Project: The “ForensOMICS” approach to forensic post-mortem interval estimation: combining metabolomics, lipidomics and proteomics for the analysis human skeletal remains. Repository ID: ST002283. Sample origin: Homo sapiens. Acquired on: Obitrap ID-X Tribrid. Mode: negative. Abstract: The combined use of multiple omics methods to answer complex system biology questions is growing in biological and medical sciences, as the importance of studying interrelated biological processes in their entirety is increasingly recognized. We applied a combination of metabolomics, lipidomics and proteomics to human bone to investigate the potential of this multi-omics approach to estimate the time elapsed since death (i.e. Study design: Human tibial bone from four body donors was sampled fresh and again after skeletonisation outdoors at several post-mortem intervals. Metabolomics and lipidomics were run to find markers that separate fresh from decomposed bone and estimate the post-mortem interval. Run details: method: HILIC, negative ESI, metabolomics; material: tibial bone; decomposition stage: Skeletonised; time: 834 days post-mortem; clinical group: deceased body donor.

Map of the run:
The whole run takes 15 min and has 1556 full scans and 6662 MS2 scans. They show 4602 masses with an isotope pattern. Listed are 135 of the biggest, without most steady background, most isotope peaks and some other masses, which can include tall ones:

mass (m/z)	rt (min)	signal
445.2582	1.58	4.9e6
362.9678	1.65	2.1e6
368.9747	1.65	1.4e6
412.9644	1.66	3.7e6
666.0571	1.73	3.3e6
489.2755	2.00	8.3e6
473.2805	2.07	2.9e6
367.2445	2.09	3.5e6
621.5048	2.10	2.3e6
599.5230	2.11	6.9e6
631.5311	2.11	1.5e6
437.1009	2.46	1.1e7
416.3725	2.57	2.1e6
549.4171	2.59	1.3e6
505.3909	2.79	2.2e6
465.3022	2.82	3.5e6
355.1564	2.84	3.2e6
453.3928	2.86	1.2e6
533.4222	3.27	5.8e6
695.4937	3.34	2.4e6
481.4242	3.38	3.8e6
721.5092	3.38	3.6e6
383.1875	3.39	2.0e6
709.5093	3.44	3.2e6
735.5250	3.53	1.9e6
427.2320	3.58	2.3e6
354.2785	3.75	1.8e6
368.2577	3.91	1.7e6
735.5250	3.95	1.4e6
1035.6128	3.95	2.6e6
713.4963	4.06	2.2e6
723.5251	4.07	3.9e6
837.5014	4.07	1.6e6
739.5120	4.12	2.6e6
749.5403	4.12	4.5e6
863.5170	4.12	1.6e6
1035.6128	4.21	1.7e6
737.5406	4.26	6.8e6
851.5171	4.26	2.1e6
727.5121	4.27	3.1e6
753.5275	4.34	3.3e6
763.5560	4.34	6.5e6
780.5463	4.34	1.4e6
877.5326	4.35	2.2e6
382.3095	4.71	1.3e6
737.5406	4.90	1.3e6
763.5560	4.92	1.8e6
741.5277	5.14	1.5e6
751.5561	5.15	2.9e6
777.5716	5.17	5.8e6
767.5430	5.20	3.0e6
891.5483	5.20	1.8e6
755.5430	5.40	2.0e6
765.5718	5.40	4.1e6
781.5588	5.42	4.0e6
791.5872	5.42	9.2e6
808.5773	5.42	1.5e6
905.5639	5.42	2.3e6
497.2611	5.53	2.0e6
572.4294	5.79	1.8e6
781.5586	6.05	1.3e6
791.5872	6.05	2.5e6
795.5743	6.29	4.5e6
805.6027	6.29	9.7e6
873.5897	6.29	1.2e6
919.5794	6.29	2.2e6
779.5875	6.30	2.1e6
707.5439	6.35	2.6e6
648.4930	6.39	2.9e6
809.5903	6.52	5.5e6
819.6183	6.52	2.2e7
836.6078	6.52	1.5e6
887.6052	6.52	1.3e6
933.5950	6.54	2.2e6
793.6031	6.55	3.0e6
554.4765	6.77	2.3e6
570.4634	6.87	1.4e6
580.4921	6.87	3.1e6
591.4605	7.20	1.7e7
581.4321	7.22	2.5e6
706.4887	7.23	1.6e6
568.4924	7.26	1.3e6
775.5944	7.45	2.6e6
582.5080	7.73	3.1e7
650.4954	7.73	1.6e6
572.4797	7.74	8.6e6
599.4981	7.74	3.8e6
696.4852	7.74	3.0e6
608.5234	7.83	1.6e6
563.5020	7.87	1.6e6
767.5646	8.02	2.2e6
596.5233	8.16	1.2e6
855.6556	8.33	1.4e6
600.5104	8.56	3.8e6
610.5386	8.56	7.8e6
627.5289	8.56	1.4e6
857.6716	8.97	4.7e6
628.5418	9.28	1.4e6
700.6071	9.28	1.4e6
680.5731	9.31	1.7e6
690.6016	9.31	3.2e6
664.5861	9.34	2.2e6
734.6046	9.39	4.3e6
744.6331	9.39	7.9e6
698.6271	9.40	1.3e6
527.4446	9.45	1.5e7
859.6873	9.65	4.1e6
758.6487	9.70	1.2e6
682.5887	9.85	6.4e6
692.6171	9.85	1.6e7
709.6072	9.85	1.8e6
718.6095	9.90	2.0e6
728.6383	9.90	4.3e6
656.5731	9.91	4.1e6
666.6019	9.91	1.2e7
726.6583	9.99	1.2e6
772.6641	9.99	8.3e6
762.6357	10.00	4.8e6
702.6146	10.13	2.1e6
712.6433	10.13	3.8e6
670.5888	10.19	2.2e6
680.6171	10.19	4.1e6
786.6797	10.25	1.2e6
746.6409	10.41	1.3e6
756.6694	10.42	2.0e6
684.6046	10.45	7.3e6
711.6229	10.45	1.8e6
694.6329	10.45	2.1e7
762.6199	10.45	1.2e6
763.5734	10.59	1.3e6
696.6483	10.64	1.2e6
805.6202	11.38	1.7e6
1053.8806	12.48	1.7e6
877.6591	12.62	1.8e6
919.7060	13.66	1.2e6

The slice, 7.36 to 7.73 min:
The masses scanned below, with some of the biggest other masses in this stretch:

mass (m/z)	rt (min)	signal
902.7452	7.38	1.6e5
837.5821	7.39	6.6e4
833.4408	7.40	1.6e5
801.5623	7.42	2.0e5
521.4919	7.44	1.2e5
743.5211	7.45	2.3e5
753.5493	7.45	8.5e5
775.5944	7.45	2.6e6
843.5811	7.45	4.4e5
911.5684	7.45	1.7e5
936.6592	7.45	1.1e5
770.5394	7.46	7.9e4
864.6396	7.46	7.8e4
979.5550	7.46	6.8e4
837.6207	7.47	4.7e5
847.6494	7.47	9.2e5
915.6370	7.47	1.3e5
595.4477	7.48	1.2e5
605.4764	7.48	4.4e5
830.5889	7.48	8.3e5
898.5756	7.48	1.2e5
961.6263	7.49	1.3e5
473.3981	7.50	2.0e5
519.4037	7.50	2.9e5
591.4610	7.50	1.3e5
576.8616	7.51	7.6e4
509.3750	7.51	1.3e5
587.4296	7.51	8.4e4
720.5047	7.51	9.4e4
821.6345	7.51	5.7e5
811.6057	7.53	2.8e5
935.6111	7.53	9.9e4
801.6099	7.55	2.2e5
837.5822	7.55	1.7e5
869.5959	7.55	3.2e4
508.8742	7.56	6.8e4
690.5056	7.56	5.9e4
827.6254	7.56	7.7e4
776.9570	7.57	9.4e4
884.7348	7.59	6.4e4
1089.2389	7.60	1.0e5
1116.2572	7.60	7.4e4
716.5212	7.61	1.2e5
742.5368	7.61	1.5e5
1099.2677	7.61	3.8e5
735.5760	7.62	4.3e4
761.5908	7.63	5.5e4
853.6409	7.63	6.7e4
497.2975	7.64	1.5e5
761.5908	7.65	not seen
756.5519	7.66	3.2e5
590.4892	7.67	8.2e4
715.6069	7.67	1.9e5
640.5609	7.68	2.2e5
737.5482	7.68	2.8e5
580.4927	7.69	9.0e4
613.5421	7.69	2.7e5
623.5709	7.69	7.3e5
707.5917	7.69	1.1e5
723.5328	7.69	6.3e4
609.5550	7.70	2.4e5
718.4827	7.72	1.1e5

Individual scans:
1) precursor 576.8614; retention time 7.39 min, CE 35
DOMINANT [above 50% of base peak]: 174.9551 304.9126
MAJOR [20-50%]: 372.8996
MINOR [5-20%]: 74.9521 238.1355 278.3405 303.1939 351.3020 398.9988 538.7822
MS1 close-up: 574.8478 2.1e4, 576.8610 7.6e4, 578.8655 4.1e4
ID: Likely inorganic or metal-containing ion. Estimated probability 0.80.

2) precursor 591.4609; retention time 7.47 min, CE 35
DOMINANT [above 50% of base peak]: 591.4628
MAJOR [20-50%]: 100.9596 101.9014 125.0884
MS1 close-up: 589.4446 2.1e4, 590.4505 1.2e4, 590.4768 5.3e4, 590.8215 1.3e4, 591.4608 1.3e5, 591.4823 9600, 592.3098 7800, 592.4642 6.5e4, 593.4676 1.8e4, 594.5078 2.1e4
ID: Ion formula probably C36H63O6-. A better scan would help confirm this.

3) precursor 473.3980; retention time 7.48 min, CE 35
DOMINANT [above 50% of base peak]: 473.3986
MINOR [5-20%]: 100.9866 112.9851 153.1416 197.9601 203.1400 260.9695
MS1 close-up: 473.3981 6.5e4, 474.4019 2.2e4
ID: Ion formula probably C31H53O3-. This ion alone may not settle the call.

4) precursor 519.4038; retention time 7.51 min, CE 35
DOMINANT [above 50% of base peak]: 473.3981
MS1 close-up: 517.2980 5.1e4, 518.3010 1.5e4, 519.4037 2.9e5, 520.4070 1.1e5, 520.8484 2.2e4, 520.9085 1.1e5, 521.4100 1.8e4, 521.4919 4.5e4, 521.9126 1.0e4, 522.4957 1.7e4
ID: Elutes with scan 3, and together they fit one molecule, C31H54O3, as [M-H]- there and [M+HCOO]- here. The ion is then C32H55O5-.
Annotated peaks:
473.3981 = C31H53O3-

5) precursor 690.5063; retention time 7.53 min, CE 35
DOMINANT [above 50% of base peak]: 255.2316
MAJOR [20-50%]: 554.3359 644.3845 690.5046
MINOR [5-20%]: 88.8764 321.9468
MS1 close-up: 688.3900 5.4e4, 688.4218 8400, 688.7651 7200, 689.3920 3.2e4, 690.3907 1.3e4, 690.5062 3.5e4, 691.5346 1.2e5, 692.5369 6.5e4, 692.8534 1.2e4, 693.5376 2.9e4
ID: Likely formula C37H74NO8P ([M-H]-, ion C37H73NO8P-). Estimated probability 0.95. Class: Glycerophospholipids.
Annotated peaks:
690.5046 = precursor
255.2316 = C16H31O2-

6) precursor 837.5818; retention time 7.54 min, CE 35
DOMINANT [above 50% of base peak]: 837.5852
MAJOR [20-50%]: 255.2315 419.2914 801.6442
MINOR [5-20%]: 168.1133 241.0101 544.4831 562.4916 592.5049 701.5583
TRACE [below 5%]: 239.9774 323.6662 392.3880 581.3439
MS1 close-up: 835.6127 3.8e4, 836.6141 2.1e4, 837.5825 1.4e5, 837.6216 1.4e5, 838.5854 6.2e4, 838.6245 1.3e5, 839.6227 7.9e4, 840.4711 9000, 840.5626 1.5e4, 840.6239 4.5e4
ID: Ion formula probably C44H87ClN2O8P-. This ion alone may not settle the call. Estimated probability 0.76.
Annotated peaks:
837.5852 = precursor
581.3439 = C28H55ClN2O6P-
392.3880 = C26H50NO-
255.2315 = C16H31O2-

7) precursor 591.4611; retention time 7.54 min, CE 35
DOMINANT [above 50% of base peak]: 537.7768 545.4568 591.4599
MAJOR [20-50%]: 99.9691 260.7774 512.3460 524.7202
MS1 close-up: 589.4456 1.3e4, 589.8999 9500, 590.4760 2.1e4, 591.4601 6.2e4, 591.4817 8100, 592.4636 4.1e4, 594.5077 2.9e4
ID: Ion formula probably C36H63O6-. Some main peaks are unassigned, so the spectrum may be mixed.

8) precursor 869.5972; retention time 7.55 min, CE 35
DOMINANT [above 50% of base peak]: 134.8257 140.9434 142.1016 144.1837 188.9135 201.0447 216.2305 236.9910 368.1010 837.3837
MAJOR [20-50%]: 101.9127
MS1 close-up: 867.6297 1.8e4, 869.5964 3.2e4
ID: Ion formula probably C45H87N2NaO10P-. This ion alone may not settle the call. Some main peaks are unassigned, so the spectrum may be mixed.

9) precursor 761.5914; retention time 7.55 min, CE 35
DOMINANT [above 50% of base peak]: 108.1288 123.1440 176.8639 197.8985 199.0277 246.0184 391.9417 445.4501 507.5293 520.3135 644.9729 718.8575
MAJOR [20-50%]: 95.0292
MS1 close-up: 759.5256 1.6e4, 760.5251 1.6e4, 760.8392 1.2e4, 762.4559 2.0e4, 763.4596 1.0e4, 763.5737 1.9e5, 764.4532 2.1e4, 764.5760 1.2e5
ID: Ion formula C46H81O8-; adduct and structure open. A better scan would help confirm this. Some main peaks are unassigned, so the spectrum may be mixed.

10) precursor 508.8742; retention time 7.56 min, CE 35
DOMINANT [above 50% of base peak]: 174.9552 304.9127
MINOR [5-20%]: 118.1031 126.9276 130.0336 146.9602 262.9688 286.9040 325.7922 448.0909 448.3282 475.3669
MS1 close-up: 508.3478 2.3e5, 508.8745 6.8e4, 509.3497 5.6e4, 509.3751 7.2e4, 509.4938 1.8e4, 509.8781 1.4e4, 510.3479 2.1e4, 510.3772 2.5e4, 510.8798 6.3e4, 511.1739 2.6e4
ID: Likely inorganic or metal-containing ion. Estimated probability 0.80. The spectrum may be mixed.

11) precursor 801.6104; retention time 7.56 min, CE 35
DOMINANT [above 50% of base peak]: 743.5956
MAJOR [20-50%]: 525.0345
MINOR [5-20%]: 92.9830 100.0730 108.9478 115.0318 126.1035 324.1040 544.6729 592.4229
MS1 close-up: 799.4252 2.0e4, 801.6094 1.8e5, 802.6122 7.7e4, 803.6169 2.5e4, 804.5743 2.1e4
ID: Tentatively the lipid PE-Cer 40:2;O2 (C42H83N2O6P, [M+CH3COO]-). A better scan would help confirm this. Estimated probability 0.67.
Annotated peaks:
743.5956 = C43H84O7P-

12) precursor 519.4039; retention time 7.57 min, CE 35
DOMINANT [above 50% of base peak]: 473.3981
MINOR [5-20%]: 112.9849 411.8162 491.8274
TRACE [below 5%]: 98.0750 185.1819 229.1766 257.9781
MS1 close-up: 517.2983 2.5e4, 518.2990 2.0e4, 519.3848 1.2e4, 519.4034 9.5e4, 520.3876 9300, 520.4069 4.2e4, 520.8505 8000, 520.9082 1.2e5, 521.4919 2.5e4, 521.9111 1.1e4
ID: Comes out with scan 3, and the two masses fit one molecule, C31H54O3, as [M-H]- there and [M+HCOO]- here. So this ion is probably C32H55O5-.
Annotated peaks:
473.3981 = C31H53O3-

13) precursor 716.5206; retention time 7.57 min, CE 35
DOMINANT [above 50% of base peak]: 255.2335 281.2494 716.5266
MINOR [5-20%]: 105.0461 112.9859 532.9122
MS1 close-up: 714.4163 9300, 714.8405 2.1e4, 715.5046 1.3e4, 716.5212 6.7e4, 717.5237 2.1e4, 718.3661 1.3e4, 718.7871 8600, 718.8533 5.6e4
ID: Likely the lipid PE 34:1 (C39H76NO8P, [M-H]-). Estimated probability 0.72.
Annotated peaks:
716.5266 = precursor
281.2494 = C18H33O2-
255.2335 = C16H31O2-

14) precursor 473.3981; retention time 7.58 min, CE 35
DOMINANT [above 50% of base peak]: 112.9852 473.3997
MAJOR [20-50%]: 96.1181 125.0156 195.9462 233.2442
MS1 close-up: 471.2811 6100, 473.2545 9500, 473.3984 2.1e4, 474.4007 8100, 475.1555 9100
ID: Ion formula probably C31H53O3-. This ion alone may not settle the call. Some main peaks are unassigned, so the spectrum may be mixed.

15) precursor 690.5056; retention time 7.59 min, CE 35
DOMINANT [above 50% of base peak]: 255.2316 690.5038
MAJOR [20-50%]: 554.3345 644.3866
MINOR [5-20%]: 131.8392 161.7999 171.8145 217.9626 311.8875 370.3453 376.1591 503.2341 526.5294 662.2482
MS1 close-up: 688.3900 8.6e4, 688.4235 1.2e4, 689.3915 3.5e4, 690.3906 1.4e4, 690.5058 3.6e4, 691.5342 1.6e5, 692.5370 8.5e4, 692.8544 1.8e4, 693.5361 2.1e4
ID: Tentatively the lipid PE 32:0 (C37H74NO8P, [M-H]-).

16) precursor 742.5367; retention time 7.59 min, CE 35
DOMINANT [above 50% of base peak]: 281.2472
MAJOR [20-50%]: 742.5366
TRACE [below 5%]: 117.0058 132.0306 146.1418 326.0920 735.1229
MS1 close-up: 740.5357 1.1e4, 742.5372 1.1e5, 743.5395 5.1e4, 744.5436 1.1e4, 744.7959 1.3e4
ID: Likely formula C41H78NO8P ([M-H]-, ion C41H77NO8P-). Estimated probability 0.78. Class: Glycerophospholipids.
Annotated peaks:
742.5366 = precursor
281.2472 = C18H33O2-

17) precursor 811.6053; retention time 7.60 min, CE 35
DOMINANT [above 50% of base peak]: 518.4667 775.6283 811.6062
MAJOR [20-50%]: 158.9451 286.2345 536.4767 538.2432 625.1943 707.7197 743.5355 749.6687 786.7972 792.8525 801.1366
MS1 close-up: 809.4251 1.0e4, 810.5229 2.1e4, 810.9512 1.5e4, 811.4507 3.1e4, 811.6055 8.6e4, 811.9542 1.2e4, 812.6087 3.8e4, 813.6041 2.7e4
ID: Neutral losses: HCl to 775.6283.

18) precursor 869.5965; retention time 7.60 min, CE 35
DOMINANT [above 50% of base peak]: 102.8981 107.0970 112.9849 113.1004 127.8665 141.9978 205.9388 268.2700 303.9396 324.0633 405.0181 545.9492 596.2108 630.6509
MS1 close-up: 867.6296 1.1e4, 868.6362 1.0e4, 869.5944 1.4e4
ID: Ion formula probably C45H87N2NaO10P-. This ion alone may not settle the call.

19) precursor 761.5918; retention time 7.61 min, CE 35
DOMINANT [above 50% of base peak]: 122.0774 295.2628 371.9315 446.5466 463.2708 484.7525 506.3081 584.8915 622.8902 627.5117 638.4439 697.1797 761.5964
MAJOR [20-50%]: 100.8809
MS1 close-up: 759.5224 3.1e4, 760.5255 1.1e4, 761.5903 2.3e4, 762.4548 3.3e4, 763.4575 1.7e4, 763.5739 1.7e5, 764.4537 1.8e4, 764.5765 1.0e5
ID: Ion formula C46H81O8-; adduct and structure open. A better scan would help confirm this. Some main peaks are unassigned, so the spectrum may be mixed.

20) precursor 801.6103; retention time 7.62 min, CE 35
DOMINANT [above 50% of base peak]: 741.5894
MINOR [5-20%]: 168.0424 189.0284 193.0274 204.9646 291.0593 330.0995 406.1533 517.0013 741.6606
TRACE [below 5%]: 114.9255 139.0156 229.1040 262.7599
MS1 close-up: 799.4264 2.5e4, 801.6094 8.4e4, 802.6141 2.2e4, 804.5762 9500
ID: Fragments are those of a sphingomyelin. Mass fits SM 38:2;O2, C43H85N2O6P, as [M+HCOO]-.
Annotated peaks:
741.5894 = C42H82N2O6P-
204.9646 = C4H2N2O6P-
168.0424 = C4H11NO4P-

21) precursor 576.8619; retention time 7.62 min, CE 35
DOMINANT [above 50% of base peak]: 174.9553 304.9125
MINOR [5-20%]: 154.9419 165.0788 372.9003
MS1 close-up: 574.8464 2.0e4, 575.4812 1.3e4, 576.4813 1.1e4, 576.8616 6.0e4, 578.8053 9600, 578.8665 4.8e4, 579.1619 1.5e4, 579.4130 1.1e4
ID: Likely inorganic or metal-containing ion. Estimated probability 0.80.

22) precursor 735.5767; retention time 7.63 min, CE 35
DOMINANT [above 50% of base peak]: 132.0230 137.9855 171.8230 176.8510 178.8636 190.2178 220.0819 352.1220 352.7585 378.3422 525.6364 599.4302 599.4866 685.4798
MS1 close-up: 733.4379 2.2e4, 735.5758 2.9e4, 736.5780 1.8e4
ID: Ion formula C44H79O8-; adduct and structure open. A better scan would help confirm this. Some main peaks are unassigned, so the spectrum may be mixed.

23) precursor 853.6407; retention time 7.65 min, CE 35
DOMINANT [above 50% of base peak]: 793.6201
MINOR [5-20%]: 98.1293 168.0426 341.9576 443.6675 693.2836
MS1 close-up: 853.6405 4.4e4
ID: Tentatively the lipid PE-Cer 44:4;O2 (C46H87N2O6P, [M+CH3COO]-). A better scan would help confirm this. Estimated probability 0.68.
Annotated peaks:
793.6201 = C46H86N2O6P-
168.0426 = C4H11NO4P-

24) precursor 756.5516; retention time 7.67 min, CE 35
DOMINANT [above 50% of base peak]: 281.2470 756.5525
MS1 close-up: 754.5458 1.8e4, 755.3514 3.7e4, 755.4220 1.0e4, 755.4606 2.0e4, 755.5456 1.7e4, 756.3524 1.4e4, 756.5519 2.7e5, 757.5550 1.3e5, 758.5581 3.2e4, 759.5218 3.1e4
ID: Likely formula C42H80NO8P ([M-H]-, ion C42H79NO8P-). Estimated probability 0.74.
Ranked candidates for C42H80NO8P [M-H]-:
CCCCCCCCC=CCCCCCCCC(=O)OCC(COP(=O)(O)OCCNC)OC(=O)CCCCCCCC=CCCCCCCCC (0.17)
PE-NMe(18:1(11Z)/18:1(11Z)), CCCCCCC=CCCCCCCCCCC(=O)OCC(COP(=O)(O)OCCNC)OC(=O)CCCCCCCCCC=CCCCCCC (0.04)
CCCCCCCCCCCC=CCCCCC(=O)OC(COC=CCCCCCCCCC(C)C)COP(=O)(O)OCCNC(=O)CCCCC (0.04)
CCCCCCC=CCCCCCCCCCC(=O)OC(COC=CCCCCCCCCC(C)C)COP(=O)(O)OCCNC(=O)CCCCC (0.04)
CCCCCCCCC=CCCCCCCCC(=O)OC(COC=CCCCCCCCCC(C)C)COP(=O)(O)OCCNC(=O)CCCCC (0.04)
not listed (0.67)
Annotated peaks:
756.5525 = precursor
281.2470 = C18H33O2-

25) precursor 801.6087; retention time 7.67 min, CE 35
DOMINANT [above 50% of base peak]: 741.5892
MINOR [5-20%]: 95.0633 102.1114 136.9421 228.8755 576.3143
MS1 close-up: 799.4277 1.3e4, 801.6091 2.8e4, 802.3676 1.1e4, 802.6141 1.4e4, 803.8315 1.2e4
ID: Tentatively the lipid PE-Cer 40:2;O2 (C42H83N2O6P, [M+CH3COO]-). A better scan would help confirm this. Estimated probability 0.69.
Annotated peaks:
741.5892 = C42H82N2O6P-

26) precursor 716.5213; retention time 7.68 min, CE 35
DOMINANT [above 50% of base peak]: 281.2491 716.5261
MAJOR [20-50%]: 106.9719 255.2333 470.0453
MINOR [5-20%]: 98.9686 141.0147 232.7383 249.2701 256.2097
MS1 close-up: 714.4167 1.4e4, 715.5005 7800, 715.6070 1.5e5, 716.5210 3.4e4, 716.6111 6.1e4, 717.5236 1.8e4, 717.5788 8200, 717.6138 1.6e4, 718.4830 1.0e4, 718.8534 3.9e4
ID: Likely the lipid PE 34:1 (C39H76NO8P, [M-H]-). The spectrum may be mixed.

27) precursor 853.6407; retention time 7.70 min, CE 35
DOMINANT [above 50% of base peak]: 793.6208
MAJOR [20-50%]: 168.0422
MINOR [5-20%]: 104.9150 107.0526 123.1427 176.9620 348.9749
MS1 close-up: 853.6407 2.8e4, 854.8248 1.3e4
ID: Tentatively the lipid PE-Cer 44:4;O2 (C46H87N2O6P, [M+CH3COO]-). A better scan would help confirm this. Estimated probability 0.68.
Annotated peaks:
793.6208 = C46H86N2O6P-
168.0422 = C4H11NO4P-

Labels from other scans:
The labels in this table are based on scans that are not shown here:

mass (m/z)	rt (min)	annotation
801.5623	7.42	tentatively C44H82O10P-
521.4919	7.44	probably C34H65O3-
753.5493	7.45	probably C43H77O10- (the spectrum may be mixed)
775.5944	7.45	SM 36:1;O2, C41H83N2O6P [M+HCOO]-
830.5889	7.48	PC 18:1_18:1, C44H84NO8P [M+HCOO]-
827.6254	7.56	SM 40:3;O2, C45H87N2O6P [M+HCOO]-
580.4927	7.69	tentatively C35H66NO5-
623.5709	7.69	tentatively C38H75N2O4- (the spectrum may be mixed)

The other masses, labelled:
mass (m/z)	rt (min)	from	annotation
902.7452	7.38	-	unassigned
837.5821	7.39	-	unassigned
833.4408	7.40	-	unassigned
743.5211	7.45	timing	probably [M+Cl]- of the molecule that gives 753.5493 (C42H76O8)
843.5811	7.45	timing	probably [M+HCOO+HCOONa]- of the molecule that gives 775.5944 (SM 36:1;O2)
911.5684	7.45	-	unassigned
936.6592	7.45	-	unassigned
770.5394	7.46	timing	probably [M+NO3]- of the molecule that gives 753.5493 (C42H76O8)
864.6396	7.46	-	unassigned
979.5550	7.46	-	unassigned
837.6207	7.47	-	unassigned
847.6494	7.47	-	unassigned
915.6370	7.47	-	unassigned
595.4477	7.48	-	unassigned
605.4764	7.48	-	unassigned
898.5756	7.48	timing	probably [M+HCOO+HCOONa]- of the molecule that gives 830.5889 (PC 18:1_18:1)
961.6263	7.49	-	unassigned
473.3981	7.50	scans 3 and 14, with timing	probably [M-H]- of the molecule that gives 519.4037 (tentatively C31H54O3)
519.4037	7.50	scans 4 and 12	tentatively C32H55O5-, which with 473.3981 and 509.3750 fits [M+HCOO]- of C31H54O3
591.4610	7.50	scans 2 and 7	tentatively C36H63O6-
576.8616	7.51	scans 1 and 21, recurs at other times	probably an inorganic or metal-containing ion (perhaps background, or a peak's tail)
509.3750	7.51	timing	probably [M+Cl]- of the molecule that gives 519.4037 (tentatively C31H54O3)
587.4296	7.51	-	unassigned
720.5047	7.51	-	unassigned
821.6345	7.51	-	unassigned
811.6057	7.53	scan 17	unassigned
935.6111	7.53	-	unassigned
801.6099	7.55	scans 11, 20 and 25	SM 38:2;O2, C43H85N2O6P [M+HCOO]-
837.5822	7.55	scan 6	tentatively C44H87ClN2O8P-
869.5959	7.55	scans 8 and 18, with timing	probably [M+HCOO+HCOONa]- of the molecule that gives 801.6099 (SM 38:2;O2)
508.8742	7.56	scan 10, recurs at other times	probably an inorganic or metal-containing ion (perhaps background, or a peak's tail)
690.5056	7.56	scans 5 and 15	tentatively PE 32:0, C37H74NO8P [M-H]-
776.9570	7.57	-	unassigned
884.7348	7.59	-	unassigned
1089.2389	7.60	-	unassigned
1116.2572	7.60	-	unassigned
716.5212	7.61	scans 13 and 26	likely PE 34:1, C39H76NO8P [M-H]-
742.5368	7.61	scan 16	probably C41H78NO8P [M-H]-
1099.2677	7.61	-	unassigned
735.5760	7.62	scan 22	probably C44H79O8- (the spectrum may be mixed)
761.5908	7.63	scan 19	probably C46H81O8- (the spectrum may be mixed)
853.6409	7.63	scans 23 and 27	tentatively PE-Cer 44:4;O2, C46H87N2O6P [M+CH3COO]-
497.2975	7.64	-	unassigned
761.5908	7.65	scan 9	probably C46H81O8- (the spectrum may be mixed) (not in the survey scan, so doubtful)
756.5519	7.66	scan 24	probably C42H80NO8P [M-H]-
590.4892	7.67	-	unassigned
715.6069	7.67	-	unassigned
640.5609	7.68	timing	probably [M+NO3]- of the molecule that gives 623.5709 (tentatively C37H74N2O2)
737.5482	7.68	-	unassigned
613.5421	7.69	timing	probably [M+Cl]- of the molecule that gives 623.5709 (tentatively C37H74N2O2)
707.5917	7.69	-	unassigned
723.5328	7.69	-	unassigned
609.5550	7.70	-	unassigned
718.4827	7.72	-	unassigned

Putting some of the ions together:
- At 7.45 min, 2 masses probably come from one molecule, SM 36:1;O2 (C41H83N2O6P): 775.5944 [M+HCOO]- and 843.5811 [M+HCOO+HCOONa]-.
- At 7.45 min, 3 masses probably come from one molecule, C42H76O8: 753.5493 [M+HCOO]-, 743.5211 [M+Cl]- and 770.5394 [M+NO3]-.
- At 7.48 min, 2 masses probably come from one molecule, PC 18:1_18:1 (C44H84NO8P): 830.5889 [M+HCOO]- and 898.5756 [M+HCOO+HCOONa]-.
- At 7.50 min, 3 masses probably come from one molecule, C31H54O3: 519.4037 [M+HCOO]-, 473.3981 [M-H]- and 509.3750 [M+Cl]-.
- At 7.55 min, 2 masses probably come from one molecule, SM 38:2;O2 (C43H85N2O6P): 801.6099 [M+HCOO]- and 869.5959 [M+HCOO+HCOONa]-.
- At 7.69 min, 3 masses probably come from one molecule, C37H74N2O2: 623.5709 [M+HCOO]-, 613.5421 [M+Cl]- and 640.5609 [M+NO3]-.